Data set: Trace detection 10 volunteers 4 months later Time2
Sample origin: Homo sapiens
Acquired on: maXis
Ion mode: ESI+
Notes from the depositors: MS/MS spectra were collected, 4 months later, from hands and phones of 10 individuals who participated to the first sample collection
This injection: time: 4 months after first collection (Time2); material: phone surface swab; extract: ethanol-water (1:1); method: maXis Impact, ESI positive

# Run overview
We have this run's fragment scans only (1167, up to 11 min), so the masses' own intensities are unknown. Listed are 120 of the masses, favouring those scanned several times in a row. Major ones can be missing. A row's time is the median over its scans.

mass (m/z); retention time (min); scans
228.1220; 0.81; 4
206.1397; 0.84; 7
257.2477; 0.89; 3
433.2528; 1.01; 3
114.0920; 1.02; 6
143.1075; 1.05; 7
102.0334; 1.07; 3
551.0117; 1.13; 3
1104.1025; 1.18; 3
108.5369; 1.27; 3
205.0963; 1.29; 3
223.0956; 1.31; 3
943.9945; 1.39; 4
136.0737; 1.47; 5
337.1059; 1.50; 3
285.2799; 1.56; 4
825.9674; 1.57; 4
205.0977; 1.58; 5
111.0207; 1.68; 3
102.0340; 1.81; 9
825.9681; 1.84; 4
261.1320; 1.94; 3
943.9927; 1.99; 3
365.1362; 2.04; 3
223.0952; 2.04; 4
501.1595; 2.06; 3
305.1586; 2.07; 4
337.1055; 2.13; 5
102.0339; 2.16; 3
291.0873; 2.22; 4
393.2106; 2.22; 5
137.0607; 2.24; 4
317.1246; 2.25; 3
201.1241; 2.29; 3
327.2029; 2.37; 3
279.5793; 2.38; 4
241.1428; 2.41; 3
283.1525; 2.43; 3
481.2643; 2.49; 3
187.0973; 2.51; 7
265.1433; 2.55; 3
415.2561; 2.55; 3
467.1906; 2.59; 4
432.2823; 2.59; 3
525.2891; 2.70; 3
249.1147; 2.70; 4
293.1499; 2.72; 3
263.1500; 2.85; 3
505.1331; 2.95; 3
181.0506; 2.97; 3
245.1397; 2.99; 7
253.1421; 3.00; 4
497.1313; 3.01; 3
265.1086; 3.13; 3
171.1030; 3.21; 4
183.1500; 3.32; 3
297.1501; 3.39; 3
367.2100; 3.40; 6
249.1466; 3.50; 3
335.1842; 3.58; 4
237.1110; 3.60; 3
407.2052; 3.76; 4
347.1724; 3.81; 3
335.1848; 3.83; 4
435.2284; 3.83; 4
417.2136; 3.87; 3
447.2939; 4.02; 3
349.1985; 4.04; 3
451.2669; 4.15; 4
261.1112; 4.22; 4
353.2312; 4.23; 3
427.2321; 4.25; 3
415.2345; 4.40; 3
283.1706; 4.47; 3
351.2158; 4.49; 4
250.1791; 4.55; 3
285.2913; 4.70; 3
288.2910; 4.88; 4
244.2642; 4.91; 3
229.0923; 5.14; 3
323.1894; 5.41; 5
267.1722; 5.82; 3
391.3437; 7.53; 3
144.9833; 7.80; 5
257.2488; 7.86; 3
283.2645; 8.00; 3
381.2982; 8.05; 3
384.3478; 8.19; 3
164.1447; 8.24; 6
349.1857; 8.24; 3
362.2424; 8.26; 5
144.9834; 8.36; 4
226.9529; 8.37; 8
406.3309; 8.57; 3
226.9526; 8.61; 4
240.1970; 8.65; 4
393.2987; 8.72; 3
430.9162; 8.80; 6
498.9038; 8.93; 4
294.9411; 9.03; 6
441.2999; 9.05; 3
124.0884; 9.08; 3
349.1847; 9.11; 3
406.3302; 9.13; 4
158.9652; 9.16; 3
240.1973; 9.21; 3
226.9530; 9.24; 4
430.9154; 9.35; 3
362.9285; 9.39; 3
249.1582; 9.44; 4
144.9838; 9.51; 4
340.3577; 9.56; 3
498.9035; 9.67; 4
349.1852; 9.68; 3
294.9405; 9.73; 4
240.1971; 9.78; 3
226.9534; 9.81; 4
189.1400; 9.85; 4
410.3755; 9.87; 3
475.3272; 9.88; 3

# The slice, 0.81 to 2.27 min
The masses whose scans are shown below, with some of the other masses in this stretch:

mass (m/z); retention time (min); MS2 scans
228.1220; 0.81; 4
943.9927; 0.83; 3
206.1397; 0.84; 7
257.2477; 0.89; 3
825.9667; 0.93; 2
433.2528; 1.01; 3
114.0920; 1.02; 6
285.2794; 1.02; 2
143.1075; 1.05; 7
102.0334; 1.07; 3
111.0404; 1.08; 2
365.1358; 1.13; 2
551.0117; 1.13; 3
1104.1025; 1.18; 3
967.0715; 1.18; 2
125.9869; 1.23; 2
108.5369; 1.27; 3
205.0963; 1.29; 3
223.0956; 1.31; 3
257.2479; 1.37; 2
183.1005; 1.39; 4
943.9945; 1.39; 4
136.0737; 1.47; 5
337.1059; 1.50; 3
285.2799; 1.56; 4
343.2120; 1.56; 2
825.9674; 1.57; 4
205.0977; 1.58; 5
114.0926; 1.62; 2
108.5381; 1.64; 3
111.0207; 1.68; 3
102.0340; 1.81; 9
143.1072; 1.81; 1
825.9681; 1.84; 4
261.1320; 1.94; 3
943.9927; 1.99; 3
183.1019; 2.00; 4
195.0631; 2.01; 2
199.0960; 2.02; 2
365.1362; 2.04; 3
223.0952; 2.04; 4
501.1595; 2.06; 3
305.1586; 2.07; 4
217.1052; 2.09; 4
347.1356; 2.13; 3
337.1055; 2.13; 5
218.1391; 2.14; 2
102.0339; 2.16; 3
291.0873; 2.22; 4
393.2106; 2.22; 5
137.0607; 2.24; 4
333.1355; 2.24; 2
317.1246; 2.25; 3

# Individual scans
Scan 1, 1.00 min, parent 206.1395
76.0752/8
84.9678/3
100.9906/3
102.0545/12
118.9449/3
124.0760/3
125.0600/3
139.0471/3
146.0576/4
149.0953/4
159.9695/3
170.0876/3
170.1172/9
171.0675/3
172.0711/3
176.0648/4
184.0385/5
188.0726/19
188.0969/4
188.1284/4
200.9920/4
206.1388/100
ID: Best ion formula, uncertain: C9H20NO4+.

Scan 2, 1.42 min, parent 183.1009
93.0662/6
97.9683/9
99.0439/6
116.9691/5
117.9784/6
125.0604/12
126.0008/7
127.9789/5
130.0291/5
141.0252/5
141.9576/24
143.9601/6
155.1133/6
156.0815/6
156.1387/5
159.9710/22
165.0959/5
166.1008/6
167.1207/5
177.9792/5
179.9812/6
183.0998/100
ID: Best ion formula, uncertain: C10H15O3+. This spectrum alone may not be enough to confirm it.

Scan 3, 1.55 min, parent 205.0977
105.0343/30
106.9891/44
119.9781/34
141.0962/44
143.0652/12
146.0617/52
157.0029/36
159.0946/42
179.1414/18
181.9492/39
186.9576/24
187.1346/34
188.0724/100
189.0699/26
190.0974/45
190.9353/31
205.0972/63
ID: Best ion formula, uncertain: C11H13N2O2+. Much of the strong signal is not assigned to this ion.

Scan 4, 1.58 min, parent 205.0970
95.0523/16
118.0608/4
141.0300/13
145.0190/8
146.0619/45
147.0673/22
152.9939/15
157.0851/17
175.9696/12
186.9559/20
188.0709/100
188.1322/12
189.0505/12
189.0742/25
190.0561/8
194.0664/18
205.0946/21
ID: Ion formula C11H13N2O2+; adduct and structure open. Much of the strong signal is not assigned to this ion.

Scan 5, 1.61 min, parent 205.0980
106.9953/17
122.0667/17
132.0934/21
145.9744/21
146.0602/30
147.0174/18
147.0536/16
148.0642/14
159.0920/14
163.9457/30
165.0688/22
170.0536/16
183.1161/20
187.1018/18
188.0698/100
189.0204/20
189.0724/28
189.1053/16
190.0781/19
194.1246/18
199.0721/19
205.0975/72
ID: C11H13N2O2+; most likely C11H12N2O2 as [M+H]+. No structure assigned. Much of the strong signal is not assigned to this ion.

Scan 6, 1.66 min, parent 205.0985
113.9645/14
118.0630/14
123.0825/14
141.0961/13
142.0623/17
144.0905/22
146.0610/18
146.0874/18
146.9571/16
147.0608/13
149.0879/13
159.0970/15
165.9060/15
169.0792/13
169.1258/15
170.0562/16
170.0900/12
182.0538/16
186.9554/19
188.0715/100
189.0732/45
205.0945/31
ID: Best ion formula, uncertain: C11H13N2O2+. Much of the strong signal is not assigned to this ion.

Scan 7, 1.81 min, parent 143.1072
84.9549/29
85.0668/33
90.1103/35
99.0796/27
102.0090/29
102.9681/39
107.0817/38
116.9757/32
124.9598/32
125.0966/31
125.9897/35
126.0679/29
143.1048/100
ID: Best ion formula, uncertain: C8H15O2+. Much of the strong signal is not assigned to this ion.

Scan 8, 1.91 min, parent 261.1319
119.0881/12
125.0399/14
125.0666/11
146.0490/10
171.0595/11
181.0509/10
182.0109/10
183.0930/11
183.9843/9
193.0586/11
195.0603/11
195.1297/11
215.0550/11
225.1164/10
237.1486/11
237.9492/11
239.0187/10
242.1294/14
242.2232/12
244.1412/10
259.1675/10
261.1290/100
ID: Best ion formula, uncertain: C10H22NaO6+. Another ion of the same compound would help confirm this. Much of the strong signal is not assigned to this ion.

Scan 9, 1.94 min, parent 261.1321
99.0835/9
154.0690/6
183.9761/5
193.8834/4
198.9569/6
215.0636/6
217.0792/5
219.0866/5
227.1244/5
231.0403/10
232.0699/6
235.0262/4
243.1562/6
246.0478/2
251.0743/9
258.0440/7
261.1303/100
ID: Best ion formula, uncertain: C10H22NaO6+. Another ion of the same compound would help confirm this.

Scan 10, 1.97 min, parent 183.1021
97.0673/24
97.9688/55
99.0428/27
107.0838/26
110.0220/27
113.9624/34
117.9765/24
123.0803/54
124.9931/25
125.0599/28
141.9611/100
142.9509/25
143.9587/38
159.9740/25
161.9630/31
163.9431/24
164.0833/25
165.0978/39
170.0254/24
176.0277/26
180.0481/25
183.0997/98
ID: Best ion formula, uncertain: C10H15O3+. Much of the strong signal is not assigned to this ion.

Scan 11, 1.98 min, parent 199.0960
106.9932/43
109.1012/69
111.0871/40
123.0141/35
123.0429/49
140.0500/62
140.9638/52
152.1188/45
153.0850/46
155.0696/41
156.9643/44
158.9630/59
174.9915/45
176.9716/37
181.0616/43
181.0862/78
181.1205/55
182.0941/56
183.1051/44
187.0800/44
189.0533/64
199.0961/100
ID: Best ion formula, uncertain: C10H15O4+. Much of the strong signal is not assigned to this ion.

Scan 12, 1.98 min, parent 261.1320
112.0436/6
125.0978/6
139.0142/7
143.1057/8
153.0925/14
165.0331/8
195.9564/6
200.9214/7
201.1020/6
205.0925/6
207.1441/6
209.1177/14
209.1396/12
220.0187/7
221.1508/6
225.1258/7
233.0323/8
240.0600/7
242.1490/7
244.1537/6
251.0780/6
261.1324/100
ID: Best ion formula, uncertain: C10H22NaO6+. Another ion of the same compound would help confirm this.

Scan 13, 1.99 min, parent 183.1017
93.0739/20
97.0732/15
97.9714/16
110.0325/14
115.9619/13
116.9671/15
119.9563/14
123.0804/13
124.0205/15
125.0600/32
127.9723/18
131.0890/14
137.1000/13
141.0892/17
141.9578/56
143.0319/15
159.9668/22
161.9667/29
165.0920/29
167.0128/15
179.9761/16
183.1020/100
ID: Best ion formula, uncertain: C10H15O3+. Much of the strong signal is not assigned to this ion.

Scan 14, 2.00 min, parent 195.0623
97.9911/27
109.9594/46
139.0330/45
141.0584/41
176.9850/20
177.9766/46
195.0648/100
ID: Best ion formula, uncertain: C8H12NaO4+. Another ion of the same compound would help confirm this. Much of the strong signal is not assigned to this ion.

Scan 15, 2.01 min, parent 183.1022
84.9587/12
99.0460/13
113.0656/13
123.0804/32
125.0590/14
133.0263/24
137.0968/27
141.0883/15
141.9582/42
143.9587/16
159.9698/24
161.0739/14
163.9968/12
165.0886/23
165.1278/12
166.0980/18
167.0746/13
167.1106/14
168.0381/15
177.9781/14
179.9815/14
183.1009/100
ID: Best ion formula, uncertain: C10H15O3+. Much of the strong signal is not assigned to this ion.

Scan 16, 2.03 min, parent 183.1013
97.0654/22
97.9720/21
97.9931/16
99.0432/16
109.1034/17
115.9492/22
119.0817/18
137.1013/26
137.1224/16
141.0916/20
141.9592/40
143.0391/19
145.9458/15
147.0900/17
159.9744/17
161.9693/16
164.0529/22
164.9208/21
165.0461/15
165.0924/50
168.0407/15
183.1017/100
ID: Ion formula C10H15O3+; adduct and structure open. Much of the strong signal is not assigned to this ion.

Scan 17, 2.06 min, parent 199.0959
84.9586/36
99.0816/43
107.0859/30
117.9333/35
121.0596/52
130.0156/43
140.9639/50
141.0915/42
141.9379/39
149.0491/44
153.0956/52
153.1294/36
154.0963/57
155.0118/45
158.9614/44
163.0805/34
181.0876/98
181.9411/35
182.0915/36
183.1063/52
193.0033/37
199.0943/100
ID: Best ion formula, uncertain: C10H15O4+. A better scan would help confirm this. Much of the strong signal is not assigned to this ion.

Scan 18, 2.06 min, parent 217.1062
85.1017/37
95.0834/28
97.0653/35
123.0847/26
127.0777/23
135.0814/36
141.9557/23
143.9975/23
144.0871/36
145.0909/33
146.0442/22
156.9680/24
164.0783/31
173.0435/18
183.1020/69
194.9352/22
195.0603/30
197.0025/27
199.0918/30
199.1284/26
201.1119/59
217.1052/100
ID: Best ion formula, uncertain: C10H17O5+. Another ion of the same compound would help confirm this.

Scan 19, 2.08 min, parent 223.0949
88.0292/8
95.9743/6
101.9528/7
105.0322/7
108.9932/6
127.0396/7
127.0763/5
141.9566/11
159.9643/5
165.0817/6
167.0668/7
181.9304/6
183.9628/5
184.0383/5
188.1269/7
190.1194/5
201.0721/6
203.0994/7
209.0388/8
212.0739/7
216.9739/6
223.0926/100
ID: Best ion formula, uncertain: C10H16NaO4+. Another ion of the same compound would help confirm this.

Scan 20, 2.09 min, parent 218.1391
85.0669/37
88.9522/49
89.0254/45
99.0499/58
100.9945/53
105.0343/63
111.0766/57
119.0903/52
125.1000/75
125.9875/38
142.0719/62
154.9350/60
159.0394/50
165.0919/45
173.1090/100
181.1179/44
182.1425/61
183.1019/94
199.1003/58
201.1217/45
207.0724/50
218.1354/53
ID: Best ion formula, uncertain: C10H20NO4+. A better scan would help confirm this. Much of the strong signal is not assigned to this ion.

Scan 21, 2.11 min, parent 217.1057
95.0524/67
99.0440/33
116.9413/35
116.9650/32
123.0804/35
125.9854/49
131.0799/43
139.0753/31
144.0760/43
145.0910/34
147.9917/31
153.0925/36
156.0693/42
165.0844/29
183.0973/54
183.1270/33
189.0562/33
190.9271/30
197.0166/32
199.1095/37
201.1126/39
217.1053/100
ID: Best ion formula, uncertain: C10H17O5+. Another ion of the same compound would help confirm this. Much of the strong signal is not assigned to this ion.

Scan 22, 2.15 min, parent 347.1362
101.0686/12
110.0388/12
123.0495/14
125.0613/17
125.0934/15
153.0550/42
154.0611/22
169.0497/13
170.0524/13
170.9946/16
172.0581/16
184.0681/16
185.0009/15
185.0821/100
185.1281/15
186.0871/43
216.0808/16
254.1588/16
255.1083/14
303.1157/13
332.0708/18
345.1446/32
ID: C15H23O9+; most likely C15H22O9 as [M+H]+. No structure assigned.

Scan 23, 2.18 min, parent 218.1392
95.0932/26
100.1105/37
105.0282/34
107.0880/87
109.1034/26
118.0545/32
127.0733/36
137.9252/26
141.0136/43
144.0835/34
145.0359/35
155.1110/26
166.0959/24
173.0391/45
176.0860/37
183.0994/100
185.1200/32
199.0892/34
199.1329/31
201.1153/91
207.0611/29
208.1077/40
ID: Best ion formula, uncertain: C10H20NO4+. Much of the strong signal is not assigned to this ion.

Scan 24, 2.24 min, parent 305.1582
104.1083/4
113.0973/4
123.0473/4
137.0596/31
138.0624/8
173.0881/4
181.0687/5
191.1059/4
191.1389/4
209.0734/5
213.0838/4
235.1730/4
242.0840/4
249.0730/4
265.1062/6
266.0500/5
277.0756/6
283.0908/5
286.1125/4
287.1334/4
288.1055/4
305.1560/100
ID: Best ion formula, uncertain: C12H26NaO7+. Another ion of the same compound would help confirm this.

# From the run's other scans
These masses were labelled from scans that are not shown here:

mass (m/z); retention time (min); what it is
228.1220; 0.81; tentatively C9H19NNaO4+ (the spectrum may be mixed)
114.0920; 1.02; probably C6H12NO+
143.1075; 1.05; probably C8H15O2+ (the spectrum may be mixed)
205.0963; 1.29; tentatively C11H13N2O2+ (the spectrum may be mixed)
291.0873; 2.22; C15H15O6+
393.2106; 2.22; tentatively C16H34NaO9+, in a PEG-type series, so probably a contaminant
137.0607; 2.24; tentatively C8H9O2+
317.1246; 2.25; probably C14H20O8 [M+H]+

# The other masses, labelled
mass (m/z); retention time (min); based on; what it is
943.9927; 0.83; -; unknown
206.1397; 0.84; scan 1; tentatively C9H20NO4+
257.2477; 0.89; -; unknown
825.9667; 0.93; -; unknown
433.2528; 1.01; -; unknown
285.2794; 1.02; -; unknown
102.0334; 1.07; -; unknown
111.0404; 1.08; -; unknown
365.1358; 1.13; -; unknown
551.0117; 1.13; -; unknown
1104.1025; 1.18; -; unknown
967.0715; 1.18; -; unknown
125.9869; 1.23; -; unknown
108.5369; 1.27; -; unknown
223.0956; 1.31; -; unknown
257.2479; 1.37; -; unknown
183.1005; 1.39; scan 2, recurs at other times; tentatively C10H15O3+ (perhaps background, or a peak's tail)
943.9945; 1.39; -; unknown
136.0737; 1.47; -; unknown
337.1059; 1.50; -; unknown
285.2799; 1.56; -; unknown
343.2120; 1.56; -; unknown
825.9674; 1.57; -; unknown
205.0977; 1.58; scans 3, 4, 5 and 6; probably C11H12N2O2 [M+H]+ (the spectrum may be mixed)
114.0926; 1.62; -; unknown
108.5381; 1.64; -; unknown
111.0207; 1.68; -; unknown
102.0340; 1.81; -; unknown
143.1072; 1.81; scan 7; tentatively C8H15O2+ (the spectrum may be mixed)
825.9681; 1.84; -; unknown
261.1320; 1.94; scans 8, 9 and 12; tentatively C10H22NaO6+ (the spectrum may be mixed), in a PEG-type series, so probably a contaminant
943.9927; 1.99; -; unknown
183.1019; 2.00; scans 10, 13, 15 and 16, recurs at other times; tentatively C10H15O3+ (the spectrum may be mixed) (perhaps background, or a peak's tail)
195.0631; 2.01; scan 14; tentatively C8H12NaO4+ (the spectrum may be mixed)
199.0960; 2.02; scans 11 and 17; tentatively C10H15O4+ (the spectrum may be mixed)
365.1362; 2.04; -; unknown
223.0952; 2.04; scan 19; tentatively C10H16NaO4+
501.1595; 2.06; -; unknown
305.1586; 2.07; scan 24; tentatively C12H26NaO7+, in a PEG-type series, so probably a contaminant
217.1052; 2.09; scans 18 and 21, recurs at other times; tentatively C10H17O5+ (perhaps background, or a peak's tail)
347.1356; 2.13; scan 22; probably C15H22O9 [M+H]+
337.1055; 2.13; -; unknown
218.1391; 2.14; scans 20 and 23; tentatively C10H20NO4+ (the spectrum may be mixed)
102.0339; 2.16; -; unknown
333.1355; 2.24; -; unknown